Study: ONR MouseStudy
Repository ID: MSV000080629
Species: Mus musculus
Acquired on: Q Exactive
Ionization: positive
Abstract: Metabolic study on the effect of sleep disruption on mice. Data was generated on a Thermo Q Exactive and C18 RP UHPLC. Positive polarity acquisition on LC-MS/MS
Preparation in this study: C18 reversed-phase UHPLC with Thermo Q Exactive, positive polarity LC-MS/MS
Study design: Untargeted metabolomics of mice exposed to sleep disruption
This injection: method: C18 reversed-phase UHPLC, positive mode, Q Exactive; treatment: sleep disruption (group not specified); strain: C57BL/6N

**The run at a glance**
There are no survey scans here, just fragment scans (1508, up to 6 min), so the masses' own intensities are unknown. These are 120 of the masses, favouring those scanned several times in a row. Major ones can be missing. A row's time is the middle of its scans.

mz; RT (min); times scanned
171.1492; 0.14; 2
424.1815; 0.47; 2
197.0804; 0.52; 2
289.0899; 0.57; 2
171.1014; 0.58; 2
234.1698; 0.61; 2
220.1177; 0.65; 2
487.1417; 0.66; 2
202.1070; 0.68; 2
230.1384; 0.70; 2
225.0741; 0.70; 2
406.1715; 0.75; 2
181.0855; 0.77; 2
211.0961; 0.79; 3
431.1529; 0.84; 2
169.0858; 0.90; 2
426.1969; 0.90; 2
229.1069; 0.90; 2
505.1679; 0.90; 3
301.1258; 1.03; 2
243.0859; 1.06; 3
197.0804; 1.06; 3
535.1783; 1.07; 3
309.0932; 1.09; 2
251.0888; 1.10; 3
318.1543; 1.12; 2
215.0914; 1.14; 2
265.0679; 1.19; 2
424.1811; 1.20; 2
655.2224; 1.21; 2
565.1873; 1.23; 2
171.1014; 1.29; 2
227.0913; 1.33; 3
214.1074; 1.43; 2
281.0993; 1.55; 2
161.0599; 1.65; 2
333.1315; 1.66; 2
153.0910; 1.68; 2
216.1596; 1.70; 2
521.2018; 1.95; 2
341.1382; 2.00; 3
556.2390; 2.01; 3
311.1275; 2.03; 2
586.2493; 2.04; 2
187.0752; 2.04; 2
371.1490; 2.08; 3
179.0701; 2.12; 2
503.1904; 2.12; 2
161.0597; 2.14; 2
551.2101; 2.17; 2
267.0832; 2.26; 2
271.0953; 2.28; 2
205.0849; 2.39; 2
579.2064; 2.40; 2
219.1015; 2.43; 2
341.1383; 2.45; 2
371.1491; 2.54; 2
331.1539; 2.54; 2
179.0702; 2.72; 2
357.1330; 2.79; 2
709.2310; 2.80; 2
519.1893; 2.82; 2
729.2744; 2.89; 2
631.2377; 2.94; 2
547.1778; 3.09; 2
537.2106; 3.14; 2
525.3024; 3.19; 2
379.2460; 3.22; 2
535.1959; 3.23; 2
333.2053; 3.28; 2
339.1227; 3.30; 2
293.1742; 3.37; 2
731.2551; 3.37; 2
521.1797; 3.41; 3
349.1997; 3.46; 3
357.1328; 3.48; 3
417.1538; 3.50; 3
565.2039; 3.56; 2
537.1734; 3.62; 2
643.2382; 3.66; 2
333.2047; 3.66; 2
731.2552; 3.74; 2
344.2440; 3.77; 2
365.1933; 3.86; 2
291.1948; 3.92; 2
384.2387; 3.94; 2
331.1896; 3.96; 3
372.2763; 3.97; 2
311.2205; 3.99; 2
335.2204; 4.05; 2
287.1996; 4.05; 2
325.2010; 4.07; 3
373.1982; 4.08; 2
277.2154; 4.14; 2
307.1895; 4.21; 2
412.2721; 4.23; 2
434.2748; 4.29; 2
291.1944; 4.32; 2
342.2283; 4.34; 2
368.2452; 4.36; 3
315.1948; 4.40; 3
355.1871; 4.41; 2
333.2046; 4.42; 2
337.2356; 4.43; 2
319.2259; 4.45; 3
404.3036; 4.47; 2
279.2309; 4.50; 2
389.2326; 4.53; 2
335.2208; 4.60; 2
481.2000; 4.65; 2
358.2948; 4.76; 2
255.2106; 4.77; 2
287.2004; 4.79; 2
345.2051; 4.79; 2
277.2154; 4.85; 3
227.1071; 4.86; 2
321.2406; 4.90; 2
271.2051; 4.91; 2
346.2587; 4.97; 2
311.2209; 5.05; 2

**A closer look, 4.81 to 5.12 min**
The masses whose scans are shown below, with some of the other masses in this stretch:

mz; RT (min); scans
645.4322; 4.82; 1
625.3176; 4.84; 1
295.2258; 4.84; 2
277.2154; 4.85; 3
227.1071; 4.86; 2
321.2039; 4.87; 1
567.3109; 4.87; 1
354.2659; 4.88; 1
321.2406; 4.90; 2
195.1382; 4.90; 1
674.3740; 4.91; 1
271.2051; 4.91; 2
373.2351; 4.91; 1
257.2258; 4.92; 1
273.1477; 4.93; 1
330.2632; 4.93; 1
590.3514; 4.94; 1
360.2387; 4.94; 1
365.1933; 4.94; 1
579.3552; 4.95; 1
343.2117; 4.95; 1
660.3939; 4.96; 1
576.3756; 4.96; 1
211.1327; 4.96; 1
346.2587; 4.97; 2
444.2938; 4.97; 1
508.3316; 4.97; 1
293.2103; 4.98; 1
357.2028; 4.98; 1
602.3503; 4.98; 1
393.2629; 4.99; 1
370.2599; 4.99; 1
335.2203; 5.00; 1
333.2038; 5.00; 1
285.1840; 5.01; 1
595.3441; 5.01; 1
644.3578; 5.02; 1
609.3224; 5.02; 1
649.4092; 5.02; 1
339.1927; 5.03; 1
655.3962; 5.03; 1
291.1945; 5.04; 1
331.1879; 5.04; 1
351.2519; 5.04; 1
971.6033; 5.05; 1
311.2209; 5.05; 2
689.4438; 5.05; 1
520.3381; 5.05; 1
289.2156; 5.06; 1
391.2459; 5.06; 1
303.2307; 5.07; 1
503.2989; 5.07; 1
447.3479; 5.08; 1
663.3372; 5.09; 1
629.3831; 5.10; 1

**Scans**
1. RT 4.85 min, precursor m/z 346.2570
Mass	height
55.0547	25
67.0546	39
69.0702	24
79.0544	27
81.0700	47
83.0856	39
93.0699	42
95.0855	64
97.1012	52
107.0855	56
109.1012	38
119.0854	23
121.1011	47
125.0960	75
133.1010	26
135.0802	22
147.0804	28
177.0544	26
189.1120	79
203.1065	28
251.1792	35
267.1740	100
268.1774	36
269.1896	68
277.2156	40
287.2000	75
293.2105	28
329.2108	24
Ion C18H36NO5+, likely [M+NH4]+ of C18H32O5; structure open. A better scan would help confirm this. (p = 0.72).
Peak formulas, by exact mass: 55.0547: C4H7+; 67.0546: C5H7+; 69.0702: C5H9+; 79.0544: C6H7+; 81.0700: C6H9+; 83.0856: C6H11+; 93.0699: C7H9+; 95.0855: C7H11+; 97.1012: C7H13+; 107.0855: C8H11+; 109.1012: C8H13+; 119.0854: C9H11+; 121.1011: C9H13+; 125.0960: C8H13O+; 133.1010: C10H13+; 135.0802: C9H11O+; 147.0804: C10H11O+; 189.1120: C9H17O4+; 293.2105: C18H29O3+

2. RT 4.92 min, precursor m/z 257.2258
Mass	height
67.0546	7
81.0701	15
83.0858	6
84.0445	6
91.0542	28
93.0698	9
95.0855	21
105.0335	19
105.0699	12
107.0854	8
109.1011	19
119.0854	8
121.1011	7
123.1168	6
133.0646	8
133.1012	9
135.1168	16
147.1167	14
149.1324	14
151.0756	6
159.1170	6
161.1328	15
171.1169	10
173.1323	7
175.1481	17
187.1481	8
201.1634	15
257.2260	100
Composition C19H29+; not identified further. (p = 1.00).
Peak formulas, by exact mass: 67.0546: C5H7+; 81.0701: C6H9+; 83.0858: C6H11+; 91.0542: C7H7+; 93.0698: C7H9+; 95.0855: C7H11+; 105.0699: C8H9+; 107.0854: C8H11+; 109.1011: C8H13+; 119.0854: C9H11+; 121.1011: C9H13+; 123.1168: C9H15+; 133.1012: C10H13+; 135.1168: C10H15+; 147.1167: C11H15+; 149.1324: C11H17+; 159.1170: C12H15+; 161.1328: C12H17+; 171.1169: C13H15+; 173.1323: C13H17+; 175.1481: C13H19+; 187.1481: C14H19+; 201.1634: C15H21+; 257.2260: C19H29+ precursor
Candidates, with the chance of each: Androstane-3,17-diol, CC12CCC3C(CCC4CC(O)CCC43C)C1CCC2O as [M+H-2H2O]+: 16%; CC12CCCC1C1CC=C3CC(O)CCC3(C)C1CC2 as [M+H-H2O]+: 9%; CC12CCCC=C1CCC1C2CCC2(C)C(O)CCC12 as [M+H-H2O]+: 9%; none of these: 66%

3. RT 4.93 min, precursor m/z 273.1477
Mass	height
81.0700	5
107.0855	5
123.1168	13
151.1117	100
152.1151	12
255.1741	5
Ion C17H21O3+, likely [M+H]+ of C17H20O3; structure open. (p = 0.91).
Peak formulas, by exact mass: 81.0700: C6H9+; 107.0855: C8H11+; 123.1168: C9H15+; 151.1117: C10H15O+
Candidates for C17H20O3 [M+H]+, with the chance of each: (4,7,7-trimethyl-5-oxo-2-bicyclo[2.2.1]heptanyl) benzoate, CC12CC(OC(=O)c3ccccc3)C(CC1=O)C2(C)C: 7%; CC12CCC(C(OC(=O)c3ccccc3)C1=O)C2(C)C (in silico): 6%; CC12CCC(CC1=O)C2(C)COC(=O)c1ccccc1: 5%; CC1(C)C2CCC1(COC(=O)c1ccccc1)C(=O)C2: 5%; none of these: 77%

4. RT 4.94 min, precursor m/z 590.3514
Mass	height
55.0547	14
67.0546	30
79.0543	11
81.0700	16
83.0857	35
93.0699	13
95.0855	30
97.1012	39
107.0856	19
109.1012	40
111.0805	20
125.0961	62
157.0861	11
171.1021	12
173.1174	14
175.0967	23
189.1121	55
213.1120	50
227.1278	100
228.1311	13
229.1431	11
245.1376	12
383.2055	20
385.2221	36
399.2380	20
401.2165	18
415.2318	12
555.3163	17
Ranked ion formulas (unconfirmed): C29H52NO11+ 0.21. Losses from the precursor: H2O + NH3 to 555.3163. Fragments with one fitting formula: 171.1021 C9H15O3+, 157.0861 C8H13O3+, 109.1012 C8H13+, 107.0856 C8H11+, 97.1012 C7H13+, 95.0855 C7H11+, 93.0699 C7H9+, 83.0857 C6H11+, 81.0700 C6H9+, 79.0543 C6H7+, 67.0546 C5H7+, 55.0547 C4H7+.

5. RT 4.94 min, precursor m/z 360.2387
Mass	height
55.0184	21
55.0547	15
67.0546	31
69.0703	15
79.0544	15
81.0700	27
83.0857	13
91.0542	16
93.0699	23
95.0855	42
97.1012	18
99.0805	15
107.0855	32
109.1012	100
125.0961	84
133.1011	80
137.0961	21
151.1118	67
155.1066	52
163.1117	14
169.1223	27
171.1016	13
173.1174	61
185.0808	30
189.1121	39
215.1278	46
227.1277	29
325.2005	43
Composition C18H34NO6+; not identified further. (p = 0.96).
Peak formulas, by exact mass: 55.0184: C3H3O+; 55.0547: C4H7+; 67.0546: C5H7+; 69.0703: C5H9+; 79.0544: C6H7+; 81.0700: C6H9+; 83.0857: C6H11+; 91.0542: C7H7+; 93.0699: C7H9+; 95.0855: C7H11+; 97.1012: C7H13+; 99.0805: C6H11O+; 107.0855: C8H11+; 109.1012: C8H13+; 125.0961: C8H13O+; 133.1011: C10H13+; 137.0961: C9H13O+; 151.1118: C10H15O+; 155.1066: C9H15O2+; 163.1117: C11H15O+; 169.1223: C10H17O2+; 171.1016: C9H15O3+; 173.1174: C9H17O3+; 185.0808: C9H13O4+; 189.1121: C9H17O4+; 215.1278: C11H19O4+; 227.1277: C12H19O4+; 325.2005: C18H29O5+

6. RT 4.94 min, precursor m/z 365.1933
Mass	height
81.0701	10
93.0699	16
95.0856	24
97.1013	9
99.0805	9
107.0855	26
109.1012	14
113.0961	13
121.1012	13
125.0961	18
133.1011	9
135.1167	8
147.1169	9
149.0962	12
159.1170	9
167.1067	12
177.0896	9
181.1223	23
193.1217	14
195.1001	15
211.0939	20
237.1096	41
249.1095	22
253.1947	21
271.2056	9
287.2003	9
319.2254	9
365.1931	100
Tentative composition C18H30NaO6+. A better scan would help confirm this. (p = 0.78).
Peak formulas, by exact mass: 81.0701: C6H9+; 93.0699: C7H9+; 95.0856: C7H11+; 97.1013: C7H13+; 99.0805: C6H11O+; 107.0855: C8H11+; 109.1012: C8H13+; 113.0961: C7H13O+; 121.1012: C9H13+; 125.0961: C8H13O+; 133.1011: C10H13+; 135.1167: C10H15+; 147.1169: C11H15+; 149.0962: C10H13O+; 159.1170: C12H15+; 167.1067: C10H15O2+; 177.0896: C9H14NaO2+; 181.1223: C11H17O2+; 193.1217: C12H17O2+; 195.1001: C9H16NaO3+; 211.0939: C9H16NaO4+; 237.1096: C11H18NaO4+; 249.1095: C12H18NaO4+; 365.1931: C18H30NaO6+ precursor

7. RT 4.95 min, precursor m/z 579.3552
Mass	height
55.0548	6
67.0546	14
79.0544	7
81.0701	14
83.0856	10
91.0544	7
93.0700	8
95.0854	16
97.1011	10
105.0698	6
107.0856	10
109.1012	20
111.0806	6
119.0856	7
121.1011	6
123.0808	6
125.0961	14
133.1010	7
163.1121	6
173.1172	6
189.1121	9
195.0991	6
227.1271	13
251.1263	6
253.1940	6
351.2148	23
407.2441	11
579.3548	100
Ranked ion formulas (unconfirmed): C32H51O9+ 0.15. Fragments with one fitting formula: 163.1121 C11H15O+, 133.1010 C10H13+, 123.0808 C8H11O+, 121.1011 C9H13+, 119.0856 C9H11+, 111.0806 C7H11O+, 109.1012 C8H13+, 107.0856 C8H11+, 105.0698 C8H9+, 97.1011 C7H13+, 95.0854 C7H11+, 93.0700 C7H9+, 91.0544 C7H7+, 83.0856 C6H11+, 81.0701 C6H9+, 79.0544 C6H7+, 67.0546 C5H7+, 55.0548 C4H7+.

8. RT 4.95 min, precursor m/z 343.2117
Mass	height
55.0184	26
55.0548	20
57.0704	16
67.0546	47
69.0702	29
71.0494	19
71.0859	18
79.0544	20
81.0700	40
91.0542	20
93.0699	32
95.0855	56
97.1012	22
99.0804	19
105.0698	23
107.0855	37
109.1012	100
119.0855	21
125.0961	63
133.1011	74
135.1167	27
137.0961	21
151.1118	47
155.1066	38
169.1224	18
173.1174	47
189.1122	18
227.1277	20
Ion C18H31O6+, likely [M+H]+ of C18H30O6; structure open. (p = 0.90).
Peak formulas, by exact mass: 55.0184: C3H3O+; 55.0548: C4H7+; 57.0704: C4H9+; 67.0546: C5H7+; 69.0702: C5H9+; 71.0494: C4H7O+; 71.0859: C5H11+; 79.0544: C6H7+; 81.0700: C6H9+; 91.0542: C7H7+; 93.0699: C7H9+; 95.0855: C7H11+; 97.1012: C7H13+; 99.0804: C6H11O+; 105.0698: C8H9+; 107.0855: C8H11+; 109.1012: C8H13+; 119.0855: C9H11+; 125.0961: C8H13O+; 133.1011: C10H13+; 135.1167: C10H15+; 137.0961: C9H13O+; 151.1118: C10H15O+; 155.1066: C9H15O2+; 169.1224: C10H17O2+; 173.1174: C9H17O3+; 189.1122: C9H17O4+; 227.1277: C12H19O4+

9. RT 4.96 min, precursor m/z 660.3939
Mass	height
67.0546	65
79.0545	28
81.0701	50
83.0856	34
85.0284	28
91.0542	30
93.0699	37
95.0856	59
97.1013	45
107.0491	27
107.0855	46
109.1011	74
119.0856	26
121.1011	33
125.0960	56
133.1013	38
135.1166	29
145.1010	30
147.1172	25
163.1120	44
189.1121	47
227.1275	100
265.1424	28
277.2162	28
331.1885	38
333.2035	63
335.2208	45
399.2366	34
Tentative composition C33H58NO12+. A better scan would help confirm this. (p = 0.67).
Peak formulas, by exact mass: 67.0546: C5H7+; 79.0545: C6H7+; 81.0701: C6H9+; 83.0856: C6H11+; 85.0284: C4H5O2+; 91.0542: C7H7+; 93.0699: C7H9+; 95.0856: C7H11+; 97.1013: C7H13+; 107.0491: C7H7O+; 107.0855: C8H11+; 109.1011: C8H13+; 119.0856: C9H11+; 121.1011: C9H13+; 125.0960: C8H13O+; 133.1013: C10H13+; 135.1166: C10H15+; 145.1010: C11H13+; 147.1172: C11H15+; 163.1120: C11H15O+; 189.1121: C9H17O4+; 227.1275: C12H19O4+; 265.1424: C15H21O4+; 277.2162: C18H29O2+; 331.1885: C20H27O4+; 335.2208: C20H31O4+; 399.2366: C21H35O7+

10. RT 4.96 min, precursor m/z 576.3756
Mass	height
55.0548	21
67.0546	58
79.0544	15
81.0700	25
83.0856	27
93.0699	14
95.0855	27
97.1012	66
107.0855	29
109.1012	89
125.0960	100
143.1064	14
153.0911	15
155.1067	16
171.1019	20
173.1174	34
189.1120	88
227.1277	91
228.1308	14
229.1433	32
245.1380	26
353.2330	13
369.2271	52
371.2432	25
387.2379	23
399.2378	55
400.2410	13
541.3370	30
Tentative composition C29H54NO10+.
Peak formulas, by exact mass: 55.0548: C4H7+; 67.0546: C5H7+; 79.0544: C6H7+; 81.0700: C6H9+; 83.0856: C6H11+; 93.0699: C7H9+; 95.0855: C7H11+; 97.1012: C7H13+; 107.0855: C8H11+; 109.1012: C8H13+; 125.0960: C8H13O+; 143.1064: C8H15O2+; 153.0911: C9H13O2+; 155.1067: C9H15O2+; 171.1019: C9H15O3+; 173.1174: C9H17O3+; 189.1120: C9H17O4+; 227.1277: C12H19O4+; 229.1433: C12H21O4+; 245.1380: C12H21O5+; 353.2330: C20H33O5+; 369.2271: C20H33O6+; 371.2432: C20H35O6+; 387.2379: C20H35O7+; 399.2378: C21H35O7+; 541.3370: C29H49O9+

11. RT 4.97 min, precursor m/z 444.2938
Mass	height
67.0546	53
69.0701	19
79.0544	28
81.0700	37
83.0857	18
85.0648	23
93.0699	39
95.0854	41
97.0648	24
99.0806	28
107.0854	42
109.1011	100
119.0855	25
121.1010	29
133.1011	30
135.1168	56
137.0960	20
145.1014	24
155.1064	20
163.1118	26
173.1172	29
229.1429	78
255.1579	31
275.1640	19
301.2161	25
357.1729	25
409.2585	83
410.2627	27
Tentative composition C23H42NO7+. The call may need more than this one scan. (p = 0.54).
Peak formulas, by exact mass: 67.0546: C5H7+; 69.0701: C5H9+; 79.0544: C6H7+; 81.0700: C6H9+; 83.0857: C6H11+; 85.0648: C5H9O+; 93.0699: C7H9+; 95.0854: C7H11+; 97.0648: C6H9O+; 99.0806: C6H11O+; 107.0854: C8H11+; 109.1011: C8H13+; 119.0855: C9H11+; 121.1010: C9H13+; 133.1011: C10H13+; 135.1168: C10H15+; 137.0960: C9H13O+; 145.1014: C11H13+; 155.1064: C9H15O2+; 163.1118: C11H15O+; 173.1172: C9H17O3+; 229.1429: C12H21O4+; 255.1579: C14H23O4+; 301.2161: C20H29O2+; 409.2585: C23H37O6+

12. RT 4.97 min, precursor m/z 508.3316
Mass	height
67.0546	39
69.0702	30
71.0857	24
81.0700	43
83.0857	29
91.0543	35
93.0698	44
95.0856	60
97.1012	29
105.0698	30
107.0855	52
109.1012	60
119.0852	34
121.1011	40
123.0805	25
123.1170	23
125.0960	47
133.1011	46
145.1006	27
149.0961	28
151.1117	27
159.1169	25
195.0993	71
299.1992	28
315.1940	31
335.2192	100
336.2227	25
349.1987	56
Fragments with one fitting formula: 159.1169 C12H15+, 145.1006 C11H13+, 133.1011 C10H13+, 123.1170 C9H15+, 121.1011 C9H13+, 119.0852 C9H11+, 109.1012 C8H13+, 107.0855 C8H11+, 105.0698 C8H9+, 97.1012 C7H13+, 95.0856 C7H11+, 93.0698 C7H9+, 91.0543 C7H7+, 83.0857 C6H11+, 81.0700 C6H9+, 71.0857 C5H11+, 69.0702 C5H9+, 67.0546 C5H7+.

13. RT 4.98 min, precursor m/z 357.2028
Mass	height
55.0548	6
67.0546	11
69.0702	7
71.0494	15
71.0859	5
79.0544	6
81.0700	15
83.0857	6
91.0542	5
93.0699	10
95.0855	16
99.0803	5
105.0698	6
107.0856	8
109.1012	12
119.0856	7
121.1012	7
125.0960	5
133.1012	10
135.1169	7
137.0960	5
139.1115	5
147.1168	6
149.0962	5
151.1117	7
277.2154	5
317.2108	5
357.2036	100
Ion C20H30NaO4+, likely [M+Na]+ of C20H30O4; structure open. (p = 0.97).
Peak formulas, by exact mass: 55.0548: C4H7+; 67.0546: C5H7+; 69.0702: C5H9+; 71.0494: C4H7O+; 71.0859: C5H11+; 79.0544: C6H7+; 81.0700: C6H9+; 83.0857: C6H11+; 91.0542: C7H7+; 93.0699: C7H9+; 95.0855: C7H11+; 99.0803: C6H11O+; 105.0698: C8H9+; 107.0856: C8H11+; 109.1012: C8H13+; 119.0856: C9H11+; 121.1012: C9H13+; 125.0960: C8H13O+; 133.1012: C10H13+; 135.1169: C10H15+; 137.0960: C9H13O+; 139.1115: C9H15O+; 147.1168: C11H15+; 149.0962: C10H13O+; 151.1117: C10H15O+; 317.2108: C20H29O3+; 357.2036: C20H30NaO4+ precursor

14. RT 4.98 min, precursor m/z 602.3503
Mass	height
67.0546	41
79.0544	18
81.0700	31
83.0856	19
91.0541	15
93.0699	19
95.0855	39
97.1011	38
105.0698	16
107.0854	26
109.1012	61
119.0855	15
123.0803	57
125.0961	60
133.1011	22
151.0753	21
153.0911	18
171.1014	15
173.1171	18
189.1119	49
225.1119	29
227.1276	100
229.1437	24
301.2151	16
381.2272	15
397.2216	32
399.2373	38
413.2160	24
Ion C30H52NO11+, likely [M+NH4]+ of C30H48O11; structure open. (p = 0.96).
Peak formulas, by exact mass: 67.0546: C5H7+; 79.0544: C6H7+; 81.0700: C6H9+; 83.0856: C6H11+; 91.0541: C7H7+; 93.0699: C7H9+; 95.0855: C7H11+; 97.1011: C7H13+; 105.0698: C8H9+; 107.0854: C8H11+; 109.1012: C8H13+; 119.0855: C9H11+; 123.0803: C8H11O+; 125.0961: C8H13O+; 133.1011: C10H13+; 151.0753: C9H11O2+; 153.0911: C9H13O2+; 171.1014: C9H15O3+; 173.1171: C9H17O3+; 189.1119: C9H17O4+; 225.1119: C12H17O4+; 227.1276: C12H19O4+; 229.1437: C12H21O4+; 301.2151: C20H29O2+; 381.2272: C21H33O6+; 397.2216: C21H33O7+; 399.2373: C21H35O7+; 413.2160: C21H33O8+

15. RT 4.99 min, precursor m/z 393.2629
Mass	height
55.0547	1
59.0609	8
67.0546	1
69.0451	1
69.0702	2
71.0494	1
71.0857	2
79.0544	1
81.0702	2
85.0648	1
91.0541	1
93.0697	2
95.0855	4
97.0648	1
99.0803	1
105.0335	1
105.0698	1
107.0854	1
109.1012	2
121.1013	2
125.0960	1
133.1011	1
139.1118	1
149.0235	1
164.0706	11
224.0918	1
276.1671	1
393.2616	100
Tentative composition C23H37O5+. A better scan would help confirm this. (p = 0.76).
Peak formulas, by exact mass: 55.0547: C4H7+; 67.0546: C5H7+; 69.0702: C5H9+; 71.0494: C4H7O+; 71.0857: C5H11+; 79.0544: C6H7+; 81.0702: C6H9+; 85.0648: C5H9O+; 91.0541: C7H7+; 93.0697: C7H9+; 95.0855: C7H11+; 97.0648: C6H9O+; 99.0803: C6H11O+; 105.0335: C7H5O+; 105.0698: C8H9+; 107.0854: C8H11+; 109.1012: C8H13+; 121.1013: C9H13+; 125.0960: C8H13O+; 133.1011: C10H13+; 139.1118: C9H15O+; 149.0235: C8H5O3+; 393.2616: C23H37O5+ precursor

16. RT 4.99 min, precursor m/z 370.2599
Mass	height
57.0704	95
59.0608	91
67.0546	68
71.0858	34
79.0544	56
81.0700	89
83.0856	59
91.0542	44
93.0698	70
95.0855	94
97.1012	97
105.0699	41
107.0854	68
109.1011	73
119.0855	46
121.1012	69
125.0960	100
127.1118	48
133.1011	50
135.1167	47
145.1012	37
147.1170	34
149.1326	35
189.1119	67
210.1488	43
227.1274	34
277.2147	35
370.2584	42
Tentative composition C20H36NO5+. This ion alone may not settle the call. (p = 0.77).
Peak formulas, by exact mass: 57.0704: C4H9+; 67.0546: C5H7+; 71.0858: C5H11+; 79.0544: C6H7+; 81.0700: C6H9+; 83.0856: C6H11+; 91.0542: C7H7+; 93.0698: C7H9+; 95.0855: C7H11+; 97.1012: C7H13+; 105.0699: C8H9+; 107.0854: C8H11+; 109.1011: C8H13+; 119.0855: C9H11+; 121.1012: C9H13+; 125.0960: C8H13O+; 127.1118: C8H15O+; 133.1011: C10H13+; 135.1167: C10H15+; 145.1012: C11H13+; 147.1170: C11H15+; 149.1326: C11H17+; 189.1119: C9H17O4+; 210.1488: C12H20NO2+; 227.1274: C12H19O4+; 277.2147: C18H29O2+; 370.2584: C20H36NO5+ precursor

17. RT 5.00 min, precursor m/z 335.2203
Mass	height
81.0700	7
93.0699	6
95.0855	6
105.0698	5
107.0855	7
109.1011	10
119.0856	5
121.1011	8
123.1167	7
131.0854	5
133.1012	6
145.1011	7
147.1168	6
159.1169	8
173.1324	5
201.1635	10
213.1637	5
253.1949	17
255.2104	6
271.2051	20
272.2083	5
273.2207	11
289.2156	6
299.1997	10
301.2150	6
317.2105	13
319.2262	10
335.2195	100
Comes out with scan 13, and the two masses fit one molecule, C20H30O4, as [M+Na]+ there and [M+H]+ here. The ion is then C20H31O4+.
Peak formulas, by exact mass: 81.0700: C6H9+; 93.0699: C7H9+; 95.0855: C7H11+; 105.0698: C8H9+; 107.0855: C8H11+; 109.1011: C8H13+; 119.0856: C9H11+; 121.1011: C9H13+; 123.1167: C9H15+; 131.0854: C10H11+; 133.1012: C10H13+; 145.1011: C11H13+; 147.1168: C11H15+; 159.1169: C12H15+; 173.1324: C13H17+; 201.1635: C15H21+; 213.1637: C16H21+; 253.1949: C19H25+; 255.2104: C19H27+; 271.2051: C19H27O+; 273.2207: C19H29O+; 289.2156: C19H29O2+; 299.1997: C20H27O2+; 317.2105: C20H29O3+; 335.2195: C20H31O4+ precursor

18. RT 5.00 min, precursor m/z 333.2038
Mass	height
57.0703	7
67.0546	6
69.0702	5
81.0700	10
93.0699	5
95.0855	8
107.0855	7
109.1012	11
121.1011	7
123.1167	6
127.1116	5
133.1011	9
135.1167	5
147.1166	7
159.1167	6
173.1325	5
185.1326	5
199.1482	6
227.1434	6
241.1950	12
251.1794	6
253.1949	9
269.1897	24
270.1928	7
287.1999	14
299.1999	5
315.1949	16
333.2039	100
Composition C18H30NaO4+; not identified further. This ion alone may not settle the call. (p = 0.93).
Peak formulas, by exact mass: 57.0703: C4H9+; 67.0546: C5H7+; 69.0702: C5H9+; 81.0700: C6H9+; 93.0699: C7H9+; 95.0855: C7H11+; 107.0855: C8H11+; 109.1012: C8H13+; 121.1011: C9H13+; 123.1167: C9H15+; 127.1116: C8H15O+; 133.1011: C10H13+; 135.1167: C10H15+; 147.1166: C11H15+; 159.1167: C12H15+; 173.1325: C13H17+; 199.1482: C15H19+; 227.1434: C16H19O+; 241.1950: C18H25+; 315.1949: C18H28NaO3+; 333.2039: C18H30NaO4+ precursor

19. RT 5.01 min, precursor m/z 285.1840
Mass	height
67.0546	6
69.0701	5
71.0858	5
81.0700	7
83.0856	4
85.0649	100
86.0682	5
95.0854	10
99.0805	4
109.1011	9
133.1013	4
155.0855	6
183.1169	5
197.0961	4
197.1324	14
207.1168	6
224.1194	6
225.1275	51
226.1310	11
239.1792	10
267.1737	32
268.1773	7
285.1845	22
Composition C19H25O2+; not identified further. (p = 1.00).
Peak formulas, by exact mass: 67.0546: C5H7+; 69.0701: C5H9+; 71.0858: C5H11+; 81.0700: C6H9+; 83.0856: C6H11+; 85.0649: C5H9O+; 95.0854: C7H11+; 99.0805: C6H11O+; 109.1011: C8H13+; 133.1013: C10H13+; 155.0855: C12H11+; 183.1169: C14H15+; 197.0961: C14H13O+; 197.1324: C15H17+; 207.1168: C16H15+; 225.1275: C16H17O+; 239.1792: C18H23+; 267.1737: C19H23O+; 285.1845: C19H25O2+ precursor

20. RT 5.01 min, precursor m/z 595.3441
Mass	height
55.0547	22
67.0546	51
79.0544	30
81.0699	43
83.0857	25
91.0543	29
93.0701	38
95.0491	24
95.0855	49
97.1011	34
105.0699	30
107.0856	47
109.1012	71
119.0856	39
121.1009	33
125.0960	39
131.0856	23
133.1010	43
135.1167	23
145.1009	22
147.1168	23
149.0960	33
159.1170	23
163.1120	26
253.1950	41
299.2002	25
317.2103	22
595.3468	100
Ranked ion formulas (unconfirmed): C32H51O10+ 0.11. Fragments with one fitting formula: 163.1120 C11H15O+, 159.1170 C12H15+, 147.1168 C11H15+, 145.1009 C11H13+, 135.1167 C10H15+, 133.1010 C10H13+, 131.0856 C10H11+, 121.1009 C9H13+, 119.0856 C9H11+, 109.1012 C8H13+, 107.0856 C8H11+, 105.0699 C8H9+, 97.1011 C7H13+, 95.0855 C7H11+, 93.0701 C7H9+, 91.0543 C7H7+, 83.0857 C6H11+, 81.0699 C6H9+, 79.0544 C6H7+, 67.0546 C5H7+, 55.0547 C4H7+.

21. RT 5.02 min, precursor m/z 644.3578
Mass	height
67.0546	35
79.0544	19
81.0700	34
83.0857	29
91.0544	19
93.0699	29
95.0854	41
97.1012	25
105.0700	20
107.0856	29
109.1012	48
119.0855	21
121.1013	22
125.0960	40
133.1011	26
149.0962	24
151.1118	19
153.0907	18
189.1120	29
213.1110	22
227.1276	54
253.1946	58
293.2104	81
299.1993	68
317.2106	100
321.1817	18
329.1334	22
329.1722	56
Tentative composition C30H55NNaO12+. This ion alone may not settle the call. (p = 0.70).
Peak formulas, by exact mass: 67.0546: C5H7+; 79.0544: C6H7+; 81.0700: C6H9+; 83.0857: C6H11+; 91.0544: C7H7+; 93.0699: C7H9+; 95.0854: C7H11+; 97.1012: C7H13+; 105.0700: C8H9+; 107.0856: C8H11+; 109.1012: C8H13+; 119.0855: C9H11+; 121.1013: C9H13+; 125.0960: C8H13O+; 133.1011: C10H13+; 149.0962: C10H13O+; 151.1118: C10H15O+; 153.0907: C9H13O2+; 189.1120: C9H17O4+; 227.1276: C12H19O4+; 253.1946: C19H25+

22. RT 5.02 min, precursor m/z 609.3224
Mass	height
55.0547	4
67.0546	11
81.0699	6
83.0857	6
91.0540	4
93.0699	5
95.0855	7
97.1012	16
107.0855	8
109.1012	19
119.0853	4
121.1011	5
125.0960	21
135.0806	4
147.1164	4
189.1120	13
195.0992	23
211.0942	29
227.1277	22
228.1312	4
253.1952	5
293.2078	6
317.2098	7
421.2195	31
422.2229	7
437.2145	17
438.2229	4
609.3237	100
Tentative composition C30H50NaO11+.
Peak formulas, by exact mass: 55.0547: C4H7+; 67.0546: C5H7+; 81.0699: C6H9+; 83.0857: C6H11+; 91.0540: C7H7+; 93.0699: C7H9+; 95.0855: C7H11+; 97.1012: C7H13+; 107.0855: C8H11+; 109.1012: C8H13+; 119.0853: C9H11+; 121.1011: C9H13+; 125.0960: C8H13O+; 135.0806: C9H11O+; 147.1164: C11H15+; 189.1120: C9H17O4+; 195.0992: C9H16NaO3+; 211.0942: C9H16NaO4+; 227.1277: C12H19O4+; 253.1952: C19H25+; 293.2078: C16H30NaO3+; 609.3237: C30H50NaO11+ precursor

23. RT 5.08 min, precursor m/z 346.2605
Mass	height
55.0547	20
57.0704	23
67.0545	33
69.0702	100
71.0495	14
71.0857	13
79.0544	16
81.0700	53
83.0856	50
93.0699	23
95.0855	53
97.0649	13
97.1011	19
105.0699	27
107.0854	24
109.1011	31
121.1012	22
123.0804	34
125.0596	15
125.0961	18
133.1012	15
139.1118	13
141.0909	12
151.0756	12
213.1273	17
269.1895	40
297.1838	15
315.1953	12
Tentative composition C18H36NO5+. This ion alone may not settle the call. (p = 0.59).
Peak formulas, by exact mass: 55.0547: C4H7+; 57.0704: C4H9+; 67.0545: C5H7+; 69.0702: C5H9+; 71.0495: C4H7O+; 71.0857: C5H11+; 79.0544: C6H7+; 81.0700: C6H9+; 83.0856: C6H11+; 93.0699: C7H9+; 95.0855: C7H11+; 97.0649: C6H9O+; 97.1011: C7H13+; 105.0699: C8H9+; 107.0854: C8H11+; 109.1011: C8H13+; 121.1012: C9H13+; 123.0804: C8H11O+; 125.0596: C7H9O2+; 125.0961: C8H13O+; 133.1012: C10H13+; 139.1118: C9H15O+; 141.0909: C8H13O2+; 151.0756: C9H11O2+

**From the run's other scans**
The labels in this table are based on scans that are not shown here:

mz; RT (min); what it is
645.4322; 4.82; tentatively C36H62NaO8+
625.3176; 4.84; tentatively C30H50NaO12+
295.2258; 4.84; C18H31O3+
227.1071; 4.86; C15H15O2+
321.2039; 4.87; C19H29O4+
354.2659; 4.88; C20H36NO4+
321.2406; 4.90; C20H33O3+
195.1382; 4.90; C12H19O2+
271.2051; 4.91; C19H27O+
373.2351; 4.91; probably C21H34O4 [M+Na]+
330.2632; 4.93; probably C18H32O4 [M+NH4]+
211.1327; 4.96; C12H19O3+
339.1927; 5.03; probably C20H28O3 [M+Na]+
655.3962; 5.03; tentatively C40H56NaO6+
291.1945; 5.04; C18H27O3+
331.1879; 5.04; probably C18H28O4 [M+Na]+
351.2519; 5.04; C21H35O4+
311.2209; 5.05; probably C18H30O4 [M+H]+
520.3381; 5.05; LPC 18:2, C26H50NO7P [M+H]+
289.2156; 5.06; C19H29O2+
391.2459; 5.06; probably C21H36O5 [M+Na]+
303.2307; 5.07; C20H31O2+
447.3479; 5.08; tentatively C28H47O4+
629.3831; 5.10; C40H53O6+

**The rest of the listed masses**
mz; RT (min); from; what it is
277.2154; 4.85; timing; probably [M+H-2H2O]+ of the molecule that gives 330.2632 (C18H32O4)
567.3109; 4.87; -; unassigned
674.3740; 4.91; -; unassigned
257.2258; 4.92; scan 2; C19H29+
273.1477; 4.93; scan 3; probably C17H20O3 [M+H]+
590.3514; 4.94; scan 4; unassigned
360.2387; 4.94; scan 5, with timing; probably [M+NH4]+ of the molecule that gives 343.2117 (C18H30O6)
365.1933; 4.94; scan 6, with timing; probably [M+Na]+ of the molecule that gives 343.2117 (C18H30O6)
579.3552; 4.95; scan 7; unassigned
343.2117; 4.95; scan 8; probably C18H30O6 [M+H]+
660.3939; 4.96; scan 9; tentatively C33H58NO12+
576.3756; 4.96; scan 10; tentatively C29H54NO10+
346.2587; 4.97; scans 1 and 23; probably C18H32O5 [M+NH4]+
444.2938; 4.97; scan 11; tentatively C23H42NO7+
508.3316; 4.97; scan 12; unassigned
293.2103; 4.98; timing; probably [M+H-2H2O]+ of the molecule that gives 346.2587 (C18H32O5)
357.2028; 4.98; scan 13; probably C20H30O4 [M+Na]+
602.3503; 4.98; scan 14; probably C30H48O11 [M+NH4]+
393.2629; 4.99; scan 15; tentatively C23H37O5+
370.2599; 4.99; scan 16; tentatively C20H36NO5+
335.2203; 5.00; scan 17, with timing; probably [M+H]+ of the molecule that gives 357.2028 (C20H30O4)
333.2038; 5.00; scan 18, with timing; probably [M+Na]+ of the molecule that gives 311.2209 (C18H30O4)
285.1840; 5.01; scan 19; C19H25O2+
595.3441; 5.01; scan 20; unassigned
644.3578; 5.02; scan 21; tentatively C30H55NNaO12+
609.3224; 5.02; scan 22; tentatively C30H50NaO11+
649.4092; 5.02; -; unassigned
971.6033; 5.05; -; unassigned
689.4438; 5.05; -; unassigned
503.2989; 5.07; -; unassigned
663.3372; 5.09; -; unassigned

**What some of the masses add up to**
- At 4.93 min, 2 masses probably come from one molecule, C18H32O4: 330.2632 [M+NH4]+ and 277.2154 [M+H-2H2O]+.
- At 4.95 min, 3 masses probably come from one molecule, C18H30O6: 343.2117 [M+H]+, 365.1933 [M+Na]+ and 360.2387 [M+NH4]+.
- At 4.97 min, 2 masses probably come from one molecule, C18H32O5: 346.2587 [M+NH4]+ and 293.2103 [M+H-2H2O]+.
- At 4.98 min, 2 masses probably come from one molecule, C20H30O4: 357.2028 [M+Na]+ and 335.2203 [M+H]+.
- At 5.05 min, 2 masses probably come from one molecule, C18H30O4: 311.2209 [M+H]+ and 333.2038 [M+Na]+.